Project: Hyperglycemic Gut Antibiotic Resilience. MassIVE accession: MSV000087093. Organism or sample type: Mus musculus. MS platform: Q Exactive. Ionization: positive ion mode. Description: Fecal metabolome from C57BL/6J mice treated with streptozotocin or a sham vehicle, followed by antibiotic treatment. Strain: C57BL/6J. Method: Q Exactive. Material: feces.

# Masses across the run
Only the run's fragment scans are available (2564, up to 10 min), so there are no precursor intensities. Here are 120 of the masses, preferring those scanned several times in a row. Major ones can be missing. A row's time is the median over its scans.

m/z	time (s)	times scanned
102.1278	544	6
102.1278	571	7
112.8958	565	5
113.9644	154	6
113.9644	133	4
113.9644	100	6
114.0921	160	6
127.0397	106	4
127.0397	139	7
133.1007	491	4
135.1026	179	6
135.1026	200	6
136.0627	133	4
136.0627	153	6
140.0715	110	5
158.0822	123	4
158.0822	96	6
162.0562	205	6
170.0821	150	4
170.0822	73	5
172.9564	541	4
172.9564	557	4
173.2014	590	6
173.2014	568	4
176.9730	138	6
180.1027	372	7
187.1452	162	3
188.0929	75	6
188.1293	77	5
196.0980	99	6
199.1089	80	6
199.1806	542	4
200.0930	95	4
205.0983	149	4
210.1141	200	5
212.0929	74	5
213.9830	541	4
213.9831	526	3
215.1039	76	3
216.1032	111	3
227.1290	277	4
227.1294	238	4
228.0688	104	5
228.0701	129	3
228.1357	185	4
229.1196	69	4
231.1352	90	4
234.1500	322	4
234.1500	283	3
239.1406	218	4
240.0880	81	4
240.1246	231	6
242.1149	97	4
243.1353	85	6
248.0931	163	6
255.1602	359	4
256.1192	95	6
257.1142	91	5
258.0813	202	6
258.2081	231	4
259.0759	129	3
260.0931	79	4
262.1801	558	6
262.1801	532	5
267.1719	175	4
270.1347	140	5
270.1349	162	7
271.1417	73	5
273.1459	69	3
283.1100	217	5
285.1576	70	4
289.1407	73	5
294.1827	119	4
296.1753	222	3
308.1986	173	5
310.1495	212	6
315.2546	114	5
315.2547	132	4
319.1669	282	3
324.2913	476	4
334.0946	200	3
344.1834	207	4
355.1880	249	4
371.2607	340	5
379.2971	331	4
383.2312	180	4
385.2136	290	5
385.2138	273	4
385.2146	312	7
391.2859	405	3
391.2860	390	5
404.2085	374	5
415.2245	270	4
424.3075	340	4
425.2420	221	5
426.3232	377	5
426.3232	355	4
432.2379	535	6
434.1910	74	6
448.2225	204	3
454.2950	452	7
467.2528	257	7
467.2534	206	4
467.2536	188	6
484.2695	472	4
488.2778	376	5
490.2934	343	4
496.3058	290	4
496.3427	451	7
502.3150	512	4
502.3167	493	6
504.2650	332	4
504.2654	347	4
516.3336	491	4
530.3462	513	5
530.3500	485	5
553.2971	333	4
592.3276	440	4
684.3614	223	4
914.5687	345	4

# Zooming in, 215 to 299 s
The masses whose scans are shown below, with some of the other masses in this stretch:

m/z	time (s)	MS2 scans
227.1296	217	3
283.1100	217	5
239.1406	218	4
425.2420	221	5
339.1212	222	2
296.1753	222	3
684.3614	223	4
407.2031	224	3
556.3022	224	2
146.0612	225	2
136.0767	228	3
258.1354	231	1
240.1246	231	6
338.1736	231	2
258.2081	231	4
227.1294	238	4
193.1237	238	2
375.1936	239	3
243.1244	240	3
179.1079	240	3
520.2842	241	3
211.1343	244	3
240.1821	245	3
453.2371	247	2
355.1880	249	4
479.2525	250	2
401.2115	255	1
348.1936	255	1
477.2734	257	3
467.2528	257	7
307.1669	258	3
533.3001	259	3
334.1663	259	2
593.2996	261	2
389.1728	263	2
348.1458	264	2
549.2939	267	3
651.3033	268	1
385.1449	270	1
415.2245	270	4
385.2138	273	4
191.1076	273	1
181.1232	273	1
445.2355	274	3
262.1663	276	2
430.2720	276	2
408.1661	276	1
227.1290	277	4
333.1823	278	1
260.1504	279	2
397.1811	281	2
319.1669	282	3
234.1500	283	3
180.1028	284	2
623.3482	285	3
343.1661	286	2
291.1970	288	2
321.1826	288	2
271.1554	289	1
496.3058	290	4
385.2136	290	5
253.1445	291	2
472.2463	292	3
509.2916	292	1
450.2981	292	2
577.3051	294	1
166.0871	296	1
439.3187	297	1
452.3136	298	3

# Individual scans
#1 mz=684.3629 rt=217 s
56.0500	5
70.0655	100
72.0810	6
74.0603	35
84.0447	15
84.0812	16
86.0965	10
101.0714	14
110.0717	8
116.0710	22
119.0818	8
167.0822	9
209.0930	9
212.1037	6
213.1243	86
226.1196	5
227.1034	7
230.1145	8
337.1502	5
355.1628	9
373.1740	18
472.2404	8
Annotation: Likely formula C30H49N7O11 ([M+H]+, ion C30H50N7O11+). Confidence 0.92.
Chance of each structure for C30H49N7O11 [M+H]+: CC(=O)NC(C(=O)NC(C(=O)NC(CCC(N)=O)C(=O)NC(C(=O)N1CCCC1C(=O)N1CCCC1C(=O)O)C(C)C)C(C)O)C(C)O (in silico) (20%); none of these (80%)
Fragment ions: 56.0500 C3H6N+; 70.0655 C4H8N+; 72.0810 C4H10N+; 74.0603 C3H8NO+; 84.0447 C4H6NO+; 84.0812 C5H10N+; 86.0965 C5H12N+; 101.0714 C4H9N2O+; 110.0717 C5H8N3+; 116.0710 C5H10NO2+; 119.0818 C4H11N2O2+; 167.0822 C8H11N2O2+; 209.0930 C10H13N2O3+; 212.1037 C9H14N3O3+; 213.1243 C10H17N2O3+; 226.1196 C10H16N3O3+; 227.1034 C10H15N2O4+; 230.1145 C9H16N3O4+; 337.1502 C14H25O9+

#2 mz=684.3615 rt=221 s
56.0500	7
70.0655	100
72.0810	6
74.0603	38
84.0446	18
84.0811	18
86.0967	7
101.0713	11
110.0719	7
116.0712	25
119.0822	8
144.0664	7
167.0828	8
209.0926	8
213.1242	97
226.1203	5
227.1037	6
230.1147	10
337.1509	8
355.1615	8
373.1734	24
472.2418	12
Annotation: Likely formula C30H49N7O11 ([M+H]+, ion C30H50N7O11+). Confidence 0.92.
Chance of each structure for C30H49N7O11 [M+H]+: CC(=O)NC(C(=O)NC(C(=O)NC(CCC(N)=O)C(=O)NC(C(=O)N1CCCC1C(=O)N1CCCC1C(=O)O)C(C)C)C(C)O)C(C)O (in silico) (20%); none of these (80%)
Fragment ions: 56.0500 C3H6N+; 70.0655 C4H8N+; 72.0810 C4H10N+; 74.0603 C3H8NO+; 84.0446 C4H6NO+; 84.0811 C5H10N+; 86.0967 C5H12N+; 101.0713 C4H9N2O+; 110.0719 C5H8N3+; 116.0712 C5H10NO2+; 119.0822 C4H11N2O2+; 144.0664 C6H10NO3+; 167.0828 C8H11N2O2+; 209.0926 C10H13N2O3+; 213.1242 C10H17N2O3+; 226.1203 C10H16N3O3+; 227.1037 C10H15N2O4+; 472.2418 C20H34N5O8+

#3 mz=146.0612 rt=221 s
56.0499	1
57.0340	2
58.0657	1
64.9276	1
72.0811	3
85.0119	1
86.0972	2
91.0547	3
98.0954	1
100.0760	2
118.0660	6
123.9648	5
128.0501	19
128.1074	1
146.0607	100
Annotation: Composition C9H8NO+; not identified further. Confidence 1.00.
Fragment ions: 57.0340 C3H5O+ (C6H3N lost); 91.0547 C7H7+ (C2HNO lost); 118.0660 C8H8N+ (CO lost); 128.0501 C9H6N+ (H2O lost); 146.0607 precursor

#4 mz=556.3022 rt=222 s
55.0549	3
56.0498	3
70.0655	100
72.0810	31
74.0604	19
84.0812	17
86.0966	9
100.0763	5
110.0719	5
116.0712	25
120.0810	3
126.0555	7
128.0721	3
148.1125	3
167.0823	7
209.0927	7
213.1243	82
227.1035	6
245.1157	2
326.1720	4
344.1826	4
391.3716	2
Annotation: Likely formula C25H41N5O9 ([M+H]+, ion C25H42N5O9+). Confidence 0.98. Class: Polypeptides.
Chance of each structure for C25H41N5O9 [M+H]+: CC(=O)NC(C(=O)NC(C(=O)NC(C(=O)N1CCCC1C(=O)N1CCCC1C(=O)O)C(C)C)C(C)O)C(C)O (in silico) (20%); none of these (80%)
Fragment ions: 70.0655 C4H8N+; 72.0810 C4H10N+; 74.0604 C3H8NO+; 84.0812 C5H10N+; 86.0966 C5H12N+; 100.0763 C5H10NO+; 110.0719 C5H8N3+; 116.0712 C5H10NO2+; 126.0555 C6H8NO2+; 167.0823 C8H11N2O2+; 209.0927 C10H13N2O3+; 213.1243 C10H17N2O3+; 227.1035 C10H15N2O4+; 326.1720 C15H24N3O5+

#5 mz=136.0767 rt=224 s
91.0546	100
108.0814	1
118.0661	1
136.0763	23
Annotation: Composition C8H10NO+; not identified further. May be an in-source fragment. Confidence 1.00.
Fragment ions: 91.0546 C7H7+ (CH3NO lost); 136.0763 precursor

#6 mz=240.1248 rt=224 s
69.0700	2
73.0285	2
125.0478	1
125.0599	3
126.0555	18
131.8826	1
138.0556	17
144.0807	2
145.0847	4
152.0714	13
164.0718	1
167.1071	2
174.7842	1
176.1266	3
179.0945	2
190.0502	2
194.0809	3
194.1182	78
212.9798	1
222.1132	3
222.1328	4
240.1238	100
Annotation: Likely formula C12H17NO4 ([M+H]+, ion C12H18NO4+). Confidence 0.97.
Chance of each structure for C12H17NO4 [M+H]+: Cc1c(O)c(=O)ccn1C(CC(C)C)C(=O)O (14%); Cc1cc(O)cc(=O)n1C(CC(C)C)C(=O)O (10%); CCC(C)C(C(=O)O)n1ccc(=O)c(O)c1C (4%); none of these (72%)
Fragment ions: 126.0555 C6H8NO2+; 138.0556 C7H8NO2+; 152.0714 C8H10NO2+ (C4H8O2 lost); 194.1182 C11H16NO2+ (CH2O2 lost); 222.1132 C12H16NO3+ (H2O lost); 240.1238 precursor

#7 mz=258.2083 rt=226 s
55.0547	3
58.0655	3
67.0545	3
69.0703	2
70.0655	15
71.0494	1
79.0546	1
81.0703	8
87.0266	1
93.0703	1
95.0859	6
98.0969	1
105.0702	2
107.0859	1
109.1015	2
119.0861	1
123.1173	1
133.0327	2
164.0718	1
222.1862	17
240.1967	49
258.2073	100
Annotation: Likely formula C14H27NO3 ([M+H]+, ion C14H28NO3+). Confidence 0.98.
Chance of each structure for C14H27NO3 [M+H]+: CC1NC(CCCCCCCC(=O)O)CCC1O (46%); none of these (54%)
Fragment ions: 55.0547 C4H7+; 58.0655 C3H8N+; 67.0545 C5H7+; 69.0703 C5H9+; 70.0655 C4H8N+; 81.0703 C6H9+; 95.0859 C7H11+; 222.1862 C14H24NO+ (2 H2O lost); 240.1967 C14H26NO2+ (H2O lost); 258.2073 precursor

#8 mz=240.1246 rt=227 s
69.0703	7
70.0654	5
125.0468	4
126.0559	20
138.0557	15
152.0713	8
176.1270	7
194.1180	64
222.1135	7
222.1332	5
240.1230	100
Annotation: Likely formula C12H17NO4 ([M+H]+, ion C12H18NO4+). Confidence 0.98. Class: Carboxylic acids and derivatives.
Chance of each structure for C12H17NO4 [M+H]+: Cc1c(O)c(=O)ccn1C(CC(C)C)C(=O)O (14%); Cc1cc(O)cc(=O)n1C(CC(C)C)C(=O)O (10%); CCC(C)C(C(=O)O)n1ccc(=O)c(O)c1C (4%); none of these (72%)
Fragment ions: 69.0703 C5H9+; 70.0654 C4H8N+; 126.0559 C6H8NO2+; 138.0557 C7H8NO2+; 152.0713 C8H10NO2+ (C4H8O2 lost); 194.1180 C11H16NO2+ (CH2O2 lost); 222.1135 C12H16NO3+ (H2O lost); 240.1230 precursor

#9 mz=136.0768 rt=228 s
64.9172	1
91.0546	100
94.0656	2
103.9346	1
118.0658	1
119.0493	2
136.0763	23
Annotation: Composition C8H10NO+; not identified further. Confidence 1.00.
Fragment ions: 91.0546 C7H7+ (CH3NO lost); 136.0763 precursor

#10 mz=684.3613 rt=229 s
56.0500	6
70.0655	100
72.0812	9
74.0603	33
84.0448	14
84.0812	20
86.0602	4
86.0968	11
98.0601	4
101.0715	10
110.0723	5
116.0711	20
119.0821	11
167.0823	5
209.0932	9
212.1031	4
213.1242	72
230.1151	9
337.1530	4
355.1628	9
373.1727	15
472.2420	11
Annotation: Likely formula C30H49N7O11 ([M+H]+, ion C30H50N7O11+). Confidence 0.92.
Chance of each structure for C30H49N7O11 [M+H]+: CC(=O)NC(C(=O)NC(C(=O)NC(CCC(N)=O)C(=O)NC(C(=O)N1CCCC1C(=O)N1CCCC1C(=O)O)C(C)C)C(C)O)C(C)O (in silico) (20%); none of these (80%)
Fragment ions: 56.0500 C3H6N+; 70.0655 C4H8N+; 72.0812 C4H10N+; 74.0603 C3H8NO+; 84.0448 C4H6NO+; 84.0812 C5H10N+; 86.0968 C5H12N+; 98.0601 C5H8NO+; 101.0715 C4H9N2O+; 110.0723 C5H8N3+; 116.0711 C5H10NO2+; 119.0821 C4H11N2O2+; 167.0823 C8H11N2O2+; 209.0932 C10H13N2O3+; 212.1031 C9H14N3O3+; 213.1242 C10H17N2O3+; 337.1530 C15H21N4O5+; 472.2420 C20H34N5O8+

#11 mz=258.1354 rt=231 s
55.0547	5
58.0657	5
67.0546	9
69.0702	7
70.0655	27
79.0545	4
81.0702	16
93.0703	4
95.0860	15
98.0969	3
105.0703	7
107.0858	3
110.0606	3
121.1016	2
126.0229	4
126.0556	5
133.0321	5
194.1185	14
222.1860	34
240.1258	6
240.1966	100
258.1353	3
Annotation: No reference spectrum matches. Formula: undetermined. Neutral losses: CH2O2 + H2O to 194.1185. Small ions: 105.0703 C8H9+, 95.0860 C7H11+, 81.0702 C6H9+, 70.0655 C4H8N+, 69.0702 C5H9+, 67.0546 C5H7+, 58.0657 C3H8N+, 55.0547 C4H7+.

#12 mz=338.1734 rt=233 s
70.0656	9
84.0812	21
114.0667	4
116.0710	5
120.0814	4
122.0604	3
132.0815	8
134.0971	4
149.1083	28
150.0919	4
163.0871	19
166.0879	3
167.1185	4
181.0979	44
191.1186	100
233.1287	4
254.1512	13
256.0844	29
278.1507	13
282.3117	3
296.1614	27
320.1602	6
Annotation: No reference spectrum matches. Formula candidates: C16H24N3O5+ 0.73. Top candidate: [M+H]+ of C16H23N3O5. Under C16H24N3O5+: assigned ions: 320.1602 C16H22N3O4+, 296.1614 C14H22N3O4+, 278.1507 C14H20N3O3+, 254.1512 C12H20N3O3+, 233.1287 C13H17N2O2+, 191.1186 C11H15N2O+, 181.0979 C9H13N2O2+, 167.1185 C9H15N2O+, 163.0871 C9H11N2O+, 149.1083 C9H13N2+, 132.0815 C9H10N+, 120.0814 C8H10N+, 116.0710 C5H10NO2+, 84.0812 C5H10N+, 70.0656 C4H8N+. Neutral losses: C2H2O to 296.1614, C2H4O2 to 278.1507.

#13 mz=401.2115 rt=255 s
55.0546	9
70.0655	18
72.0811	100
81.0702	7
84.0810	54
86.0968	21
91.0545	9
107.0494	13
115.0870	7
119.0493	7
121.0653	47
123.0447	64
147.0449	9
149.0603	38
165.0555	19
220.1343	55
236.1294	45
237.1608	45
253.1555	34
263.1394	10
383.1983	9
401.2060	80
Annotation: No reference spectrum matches. Formula candidates: C19H33N2O5S+ 0.53. Top candidate: [M+H]+ of C19H32N2O5S. Under C19H33N2O5S+: fragments: 263.1394 C14H19N2O3+, 253.1555 C13H21N2O3+, 237.1608 C13H21N2O2+, 236.1294 C13H18NO3+, 220.1343 C13H18NO2+, 165.0555 C9H9O3+, 149.0603 C9H9O2+, 147.0449 C9H7O2+, 123.0447 C7H7O2+, 121.0653 C8H9O+, 119.0493 C8H7O+, 115.0870 C5H11N2O+, 107.0494 C7H7O+, 91.0545 C7H7+, 86.0968 C5H12N+, 84.0810 C5H10N+, 81.0702 C6H9+, 72.0811 C4H10N+, 70.0655 C4H8N+, 55.0546 C4H7+.

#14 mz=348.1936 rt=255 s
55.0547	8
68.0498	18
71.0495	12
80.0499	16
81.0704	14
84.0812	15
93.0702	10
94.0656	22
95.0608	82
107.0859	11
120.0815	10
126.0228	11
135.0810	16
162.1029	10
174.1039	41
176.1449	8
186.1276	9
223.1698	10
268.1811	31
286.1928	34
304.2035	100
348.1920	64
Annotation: Tentative composition C18H26N3O4+. Confidence 0.78.
Fragment ions: 55.0547 C4H7+; 68.0498 C4H6N+; 71.0495 C4H7O+; 80.0499 C5H6N+; 81.0704 C6H9+; 84.0812 C5H10N+; 93.0702 C7H9+; 94.0656 C6H8N+; 95.0608 C5H7N2+; 107.0859 C8H11+; 120.0815 C8H10N+; 135.0810 C9H11O+; 162.1029 C9H12N3+; 174.1039 C10H12N3+; 176.1449 C12H18N+; 186.1276 C13H16N+; 223.1698 C14H23O2+; 268.1811 C17H22N3+ (CH4O4 lost); 286.1928 C17H24N3O+ (CH2O3 lost); 304.2035 C17H26N3O2+ (CO2 lost); 348.1920 precursor

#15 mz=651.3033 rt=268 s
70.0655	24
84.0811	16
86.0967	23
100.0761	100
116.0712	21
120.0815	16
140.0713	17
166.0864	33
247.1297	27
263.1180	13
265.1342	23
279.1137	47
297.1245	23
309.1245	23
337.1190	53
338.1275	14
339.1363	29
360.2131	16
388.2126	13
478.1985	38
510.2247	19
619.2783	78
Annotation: Likely formula C34H42N4O9 ([M+H]+, ion C34H43N4O9+). A better scan would help confirm this. Confidence 0.71.
Fragment ions: 70.0655 C4H8N+; 84.0811 C5H10N+; 86.0967 C5H12N+; 100.0761 C5H10NO+; 116.0712 C5H10NO2+; 120.0815 C8H10N+; 140.0713 C7H10NO2+; 166.0864 C9H12NO2+; 247.1297 C10H19N2O5+; 263.1180 C17H15N2O+; 265.1342 C17H17N2O+; 279.1137 C17H15N2O2+; 297.1245 C17H17N2O3+; 309.1245 C18H17N2O3+; 337.1190 C19H17N2O4+; 338.1275 C19H18N2O4+•; 339.1363 C19H19N2O4+; 360.2131 C16H30N3O6+; 388.2126 C22H30NO5+; 478.1985 C26H28N3O6+; 510.2247 C27H32N3O7+; 619.2783 C33H39N4O8+ (CH4O lost)

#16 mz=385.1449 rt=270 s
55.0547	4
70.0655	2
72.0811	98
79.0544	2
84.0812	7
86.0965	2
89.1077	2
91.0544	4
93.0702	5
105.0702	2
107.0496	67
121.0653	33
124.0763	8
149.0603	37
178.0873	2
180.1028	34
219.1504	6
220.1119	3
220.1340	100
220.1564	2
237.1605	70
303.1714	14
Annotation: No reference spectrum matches. Formula candidates: C17H25N2O6S+ 0.42. Small ions: 124.0763 C7H10NO+, 121.0653 C8H9O+, 107.0496 C7H7O+, 84.0812 C5H10N+, 72.0811 C4H10N+.

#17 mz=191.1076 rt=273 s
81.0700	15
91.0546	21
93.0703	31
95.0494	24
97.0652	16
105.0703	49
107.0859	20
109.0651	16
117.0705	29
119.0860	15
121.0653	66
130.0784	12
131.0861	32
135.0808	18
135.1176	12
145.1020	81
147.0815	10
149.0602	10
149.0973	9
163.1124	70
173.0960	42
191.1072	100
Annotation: Composition C12H15O2+; not identified further. Confidence 1.00.
Fragment ions: 81.0700 C6H9+; 91.0546 C7H7+; 93.0703 C7H9+ (C5H6O2 lost); 95.0494 C6H7O+ (C6H8O lost); 97.0652 C6H9O+ (C6H6O lost); 105.0703 C8H9+ (C4H6O2 lost); 107.0859 C8H11+ (C4H4O2 lost); 109.0651 C7H9O+ (C5H6O lost); 117.0705 C9H9+ (C3H6O2 lost); 119.0860 C9H11+ (C3H4O2 lost); 121.0653 C8H9O+ (C4H6O lost); 130.0784 C10H10+•; 131.0861 C10H11+ (C2H4O2 lost); 135.0808 C9H11O+ (C3H4O lost); 135.1176 C10H15+ (C2O2 lost); 145.1020 C11H13+ (CH2O2 lost); 147.0815 C10H11O+ (C2H4O lost); 149.0602 C9H9O2+ (C3H6 lost); 149.0973 C10H13O+ (C2H2O lost); 163.1124 C11H15O+ (CO lost); 173.0960 C12H13O+ (H2O lost); 191.1072 precursor

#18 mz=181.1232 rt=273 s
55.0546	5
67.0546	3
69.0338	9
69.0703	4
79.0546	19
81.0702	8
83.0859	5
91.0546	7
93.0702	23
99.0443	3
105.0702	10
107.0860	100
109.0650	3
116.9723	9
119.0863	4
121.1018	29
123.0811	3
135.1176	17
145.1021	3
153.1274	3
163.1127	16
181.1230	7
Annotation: Composition C11H17O2+; not identified further. Confidence 1.00.
Fragment ions: 55.0546 C4H7+; 69.0338 C4H5O+; 79.0546 C6H7+; 81.0702 C6H9+; 83.0859 C6H11+ (C5H6O2 lost); 91.0546 C7H7+ (C4H10O2 lost); 93.0702 C7H9+ (C4H8O2 lost); 105.0702 C8H9+ (C3H8O2 lost); 107.0860 C8H11+ (C3H6O2 lost); 119.0863 C9H11+ (C2H6O2 lost); 121.1018 C9H13+ (C2H4O2 lost); 135.1176 C10H15+ (CH2O2 lost); 163.1127 C11H15O+ (H2O lost); 181.1230 precursor

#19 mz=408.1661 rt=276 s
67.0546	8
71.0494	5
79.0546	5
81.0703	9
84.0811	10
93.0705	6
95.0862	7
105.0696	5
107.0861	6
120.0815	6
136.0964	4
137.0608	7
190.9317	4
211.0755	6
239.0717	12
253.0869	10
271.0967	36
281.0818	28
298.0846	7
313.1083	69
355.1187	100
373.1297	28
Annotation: Likely formula C20H22O8 ([M+NH4]+, ion C20H26NO8+). Confidence 0.96.
Chance of each structure for C20H22O8 [M+NH4]+: COc1cc(CCC(=O)O)cc(-c2cc(CCC(=O)O)cc(OC)c2O)c1O (19%); none of these (81%)
Fragment ions: 67.0546 C5H7+; 71.0494 C4H7O+; 79.0546 C6H7+; 81.0703 C6H9+; 93.0705 C7H9+; 95.0862 C7H11+; 105.0696 C8H9+; 107.0861 C8H11+; 137.0608 C8H9O2+; 211.0755 C14H11O2+; 271.0967 C16H15O4+; 281.0818 C17H13O4+; 313.1083 C18H17O5+; 355.1187 C20H19O6+ (2 H2O + NH3 lost); 373.1297 C20H21O7+ (H2O + NH3 lost)

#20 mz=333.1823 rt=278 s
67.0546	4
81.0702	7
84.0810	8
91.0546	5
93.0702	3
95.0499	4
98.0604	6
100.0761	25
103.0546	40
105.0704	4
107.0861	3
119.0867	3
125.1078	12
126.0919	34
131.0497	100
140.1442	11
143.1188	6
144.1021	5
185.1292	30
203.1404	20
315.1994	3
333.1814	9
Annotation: Likely formula C18H24N2O4 ([M+H]+, ion C18H25N2O4+). Confidence 0.93.
Fragment ions: 67.0546 C5H7+; 81.0702 C6H9+; 84.0810 C5H10N+; 91.0546 C7H7+; 98.0604 C5H8NO+; 100.0761 C5H10NO+; 103.0546 C8H7+; 105.0704 C8H9+; 125.1078 C7H13N2+; 126.0919 C7H12NO+; 131.0497 C9H7O+; 140.1442 C9H18N+; 143.1188 C7H15N2O+; 144.1021 C7H14NO2+; 185.1292 C9H17N2O2+; 203.1404 C9H19N2O3+; 333.1814 precursor

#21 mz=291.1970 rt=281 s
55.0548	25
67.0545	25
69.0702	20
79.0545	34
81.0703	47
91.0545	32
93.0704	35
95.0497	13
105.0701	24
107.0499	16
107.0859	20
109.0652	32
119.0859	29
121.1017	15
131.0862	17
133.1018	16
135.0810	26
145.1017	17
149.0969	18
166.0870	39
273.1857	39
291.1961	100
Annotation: Composition C18H27O3+; not identified further. Confidence 1.00.
Fragment ions: 55.0548 C4H7+; 67.0545 C5H7+; 69.0702 C5H9+; 79.0545 C6H7+; 81.0703 C6H9+; 91.0545 C7H7+; 93.0704 C7H9+; 95.0497 C6H7O+; 105.0701 C8H9+; 107.0499 C7H7O+; 107.0859 C8H11+; 109.0652 C7H9O+; 119.0859 C9H11+; 121.1017 C9H13+; 131.0862 C10H11+; 133.1018 C10H13+; 135.0810 C9H11O+; 145.1017 C11H13+; 149.0969 C10H13O+; 273.1857 C18H25O2+ (H2O lost); 291.1961 precursor

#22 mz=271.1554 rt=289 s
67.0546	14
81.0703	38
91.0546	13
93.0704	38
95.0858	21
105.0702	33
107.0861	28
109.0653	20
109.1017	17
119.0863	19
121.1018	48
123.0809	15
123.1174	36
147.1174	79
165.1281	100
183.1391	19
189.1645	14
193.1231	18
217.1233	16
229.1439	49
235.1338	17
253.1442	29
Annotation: Likely formula C14H22O5 ([M+H]+, ion C14H23O5+). Confidence 0.89.
Fragment ions: 67.0546 C5H7+; 81.0703 C6H9+; 91.0546 C7H7+; 93.0704 C7H9+; 95.0858 C7H11+; 105.0702 C8H9+; 107.0861 C8H11+; 109.0653 C7H9O+; 109.1017 C8H13+; 119.0863 C9H11+; 121.1018 C9H13+; 123.0809 C8H11O+; 123.1174 C9H15+; 147.1174 C11H15+; 165.1281 C11H17O+; 183.1391 C11H19O2+ (C3H4O3 lost); 193.1231 C12H17O2+ (C2H6O3 lost); 217.1233 C14H17O2+ (3 H2O lost); 229.1439 C12H21O4+ (C2H2O lost); 235.1338 C14H19O3+ (2 H2O lost); 253.1442 C14H21O4+ (H2O lost)

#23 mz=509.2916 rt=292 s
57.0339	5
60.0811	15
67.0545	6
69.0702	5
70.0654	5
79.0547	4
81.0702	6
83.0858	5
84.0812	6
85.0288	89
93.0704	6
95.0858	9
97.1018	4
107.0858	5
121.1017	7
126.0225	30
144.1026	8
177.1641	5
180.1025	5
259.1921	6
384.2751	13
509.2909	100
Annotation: Likely formula C23H44N2O8S ([M+H]+, ion C23H45N2O8S+). Confidence 0.97.
Chance of each structure for C23H44N2O8S [M+H]+: C[N+](C)(C)CC(CC(=O)[O-])OC(=O)CCCCCCCCCCCCC(=O)NCCS(=O)(=O)O (in silico) (22%); none of these (78%)
Fragment ions: 57.0339 C3H5O+; 60.0811 C3H10N+; 67.0545 C5H7+; 69.0702 C5H9+; 70.0654 C4H8N+; 79.0547 C6H7+; 81.0702 C6H9+; 83.0858 C6H11+; 84.0812 C5H10N+; 85.0288 C4H5O2+; 93.0704 C7H9+; 95.0858 C7H11+; 97.1018 C7H13+; 107.0858 C8H11+; 121.1017 C9H13+; 126.0225 C2H8NO3S+; 144.1026 C7H14NO2+; 177.1641 C13H21+; 180.1025 C10H14NO2+; 259.1921 C14H27O4+; 384.2751 C21H38NO5+; 509.2909 precursor

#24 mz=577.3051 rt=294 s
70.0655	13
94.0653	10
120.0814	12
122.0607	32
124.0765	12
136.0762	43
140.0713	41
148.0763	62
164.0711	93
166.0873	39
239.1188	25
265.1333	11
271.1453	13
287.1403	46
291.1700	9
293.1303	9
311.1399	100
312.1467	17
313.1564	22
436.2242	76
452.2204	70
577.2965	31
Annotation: Tentative composition C32H41N4O6+. Confidence 0.58.
Fragment ions: 70.0655 C4H8N+; 94.0653 C6H8N+; 120.0814 C8H10N+; 122.0607 C7H8NO+; 124.0765 C7H10NO+; 136.0762 C8H10NO+; 140.0713 C7H10NO2+; 148.0763 C9H10NO+; 164.0711 C9H10NO2+; 166.0873 C9H12NO2+; 239.1188 C15H15N2O+; 265.1333 C17H17N2O+; 271.1453 C16H19N2O2+; 287.1403 C16H19N2O3+; 293.1303 C18H17N2O2+; 311.1399 C18H19N2O3+; 312.1467 C15H22NO6+; 313.1564 C18H21N2O3+; 436.2242 C25H30N3O4+; 452.2204 C25H30N3O5+

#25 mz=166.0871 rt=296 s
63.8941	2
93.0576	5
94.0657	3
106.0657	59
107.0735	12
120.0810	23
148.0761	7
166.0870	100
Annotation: Composition C9H12NO2+; not identified further. Confidence 1.00.
Fragment ions: 94.0657 C6H8N+ (C3H4O2 lost); 106.0657 C7H8N+ (C2H4O2 lost); 107.0735 C7H9N+•; 120.0810 C8H10N+ (CH2O2 lost); 148.0761 C9H10NO+ (H2O lost); 166.0870 precursor

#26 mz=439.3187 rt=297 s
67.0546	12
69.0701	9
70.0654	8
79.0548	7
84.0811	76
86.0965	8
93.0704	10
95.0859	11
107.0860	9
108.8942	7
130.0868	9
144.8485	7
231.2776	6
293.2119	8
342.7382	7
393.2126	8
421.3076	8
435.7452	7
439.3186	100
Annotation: Likely formula C24H42N2O5 ([M+H]+, ion C24H43N2O5+). Confidence 0.75.
Fragment ions: 67.0546 C5H7+; 69.0701 C5H9+; 70.0654 C4H8N+; 79.0548 C6H7+; 84.0811 C5H10N+; 86.0965 C5H12N+; 93.0704 C7H9+; 95.0859 C7H11+; 107.0860 C8H11+; 130.0868 C6H12NO2+; 293.2119 C18H29O3+; 421.3076 C24H41N2O4+ (H2O lost); 439.3186 precursor

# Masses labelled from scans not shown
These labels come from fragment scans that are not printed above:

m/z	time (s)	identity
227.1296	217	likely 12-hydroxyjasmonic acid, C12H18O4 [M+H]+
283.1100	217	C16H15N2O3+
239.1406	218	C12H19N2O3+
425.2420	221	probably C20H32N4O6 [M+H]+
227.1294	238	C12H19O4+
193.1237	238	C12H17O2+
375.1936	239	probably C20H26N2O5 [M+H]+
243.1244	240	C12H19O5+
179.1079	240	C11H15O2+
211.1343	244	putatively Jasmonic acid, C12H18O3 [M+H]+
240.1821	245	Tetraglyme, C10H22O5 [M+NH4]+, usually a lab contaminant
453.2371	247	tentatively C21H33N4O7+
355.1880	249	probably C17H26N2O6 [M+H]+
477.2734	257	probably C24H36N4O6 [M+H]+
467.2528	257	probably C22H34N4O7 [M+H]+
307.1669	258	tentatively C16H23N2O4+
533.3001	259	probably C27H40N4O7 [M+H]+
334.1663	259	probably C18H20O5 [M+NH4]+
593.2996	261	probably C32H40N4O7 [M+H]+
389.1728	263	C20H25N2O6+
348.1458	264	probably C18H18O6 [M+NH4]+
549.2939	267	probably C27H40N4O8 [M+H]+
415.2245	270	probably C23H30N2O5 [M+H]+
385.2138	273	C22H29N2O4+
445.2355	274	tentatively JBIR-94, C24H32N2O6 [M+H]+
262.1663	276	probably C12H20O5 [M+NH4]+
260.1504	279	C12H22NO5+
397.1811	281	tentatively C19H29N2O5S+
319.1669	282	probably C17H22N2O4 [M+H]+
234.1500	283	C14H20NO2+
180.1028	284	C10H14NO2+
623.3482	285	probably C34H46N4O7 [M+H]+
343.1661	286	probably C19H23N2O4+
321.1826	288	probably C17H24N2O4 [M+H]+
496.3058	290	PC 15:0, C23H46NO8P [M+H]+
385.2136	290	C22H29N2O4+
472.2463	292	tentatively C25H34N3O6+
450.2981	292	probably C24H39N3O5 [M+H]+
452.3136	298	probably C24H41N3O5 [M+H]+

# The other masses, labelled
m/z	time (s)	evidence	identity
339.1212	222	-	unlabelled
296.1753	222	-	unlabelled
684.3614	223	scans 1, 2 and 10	probably C30H49N7O11 [M+H]+
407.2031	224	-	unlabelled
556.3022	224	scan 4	probably C25H41N5O9 [M+H]+
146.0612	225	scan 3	C9H8NO+
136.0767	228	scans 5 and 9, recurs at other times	C8H10NO+ (perhaps background, or a peak's tail)
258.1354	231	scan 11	unlabelled
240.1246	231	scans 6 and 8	probably C12H17NO4 [M+H]+
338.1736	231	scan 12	unlabelled
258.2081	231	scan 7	probably C14H27NO3 [M+H]+
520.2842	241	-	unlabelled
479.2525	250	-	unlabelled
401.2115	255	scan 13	unlabelled
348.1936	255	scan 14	tentatively C18H26N3O4+
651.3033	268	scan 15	probably C34H42N4O9 [M+H]+
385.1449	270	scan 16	unlabelled
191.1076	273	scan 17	C12H15O2+
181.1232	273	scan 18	C11H17O2+
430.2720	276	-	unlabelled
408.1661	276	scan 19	probably C20H22O8 [M+NH4]+
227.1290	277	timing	probably [M+H-H2O]+ of the molecule that gives 262.1663 (C12H20O5)
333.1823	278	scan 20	probably C18H24N2O4 [M+H]+
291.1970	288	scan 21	C18H27O3+
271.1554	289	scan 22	probably C14H22O5 [M+H]+
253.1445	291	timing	probably [M+H-H2O]+ of the molecule that gives 271.1554 (C14H22O5)
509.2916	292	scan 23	probably C23H44N2O8S [M+H]+
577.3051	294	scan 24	tentatively C32H41N4O6+
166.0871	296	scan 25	C9H12NO2+
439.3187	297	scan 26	probably C24H42N2O5 [M+H]+

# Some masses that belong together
- At 276 s, 2 masses probably come from one molecule, C12H20O5: 262.1663 [M+NH4]+ and 227.1290 [M+H-H2O]+.
- At 289 s, 2 masses probably come from one molecule, C14H22O5: 271.1554 [M+H]+ and 253.1445 [M+H-H2O]+.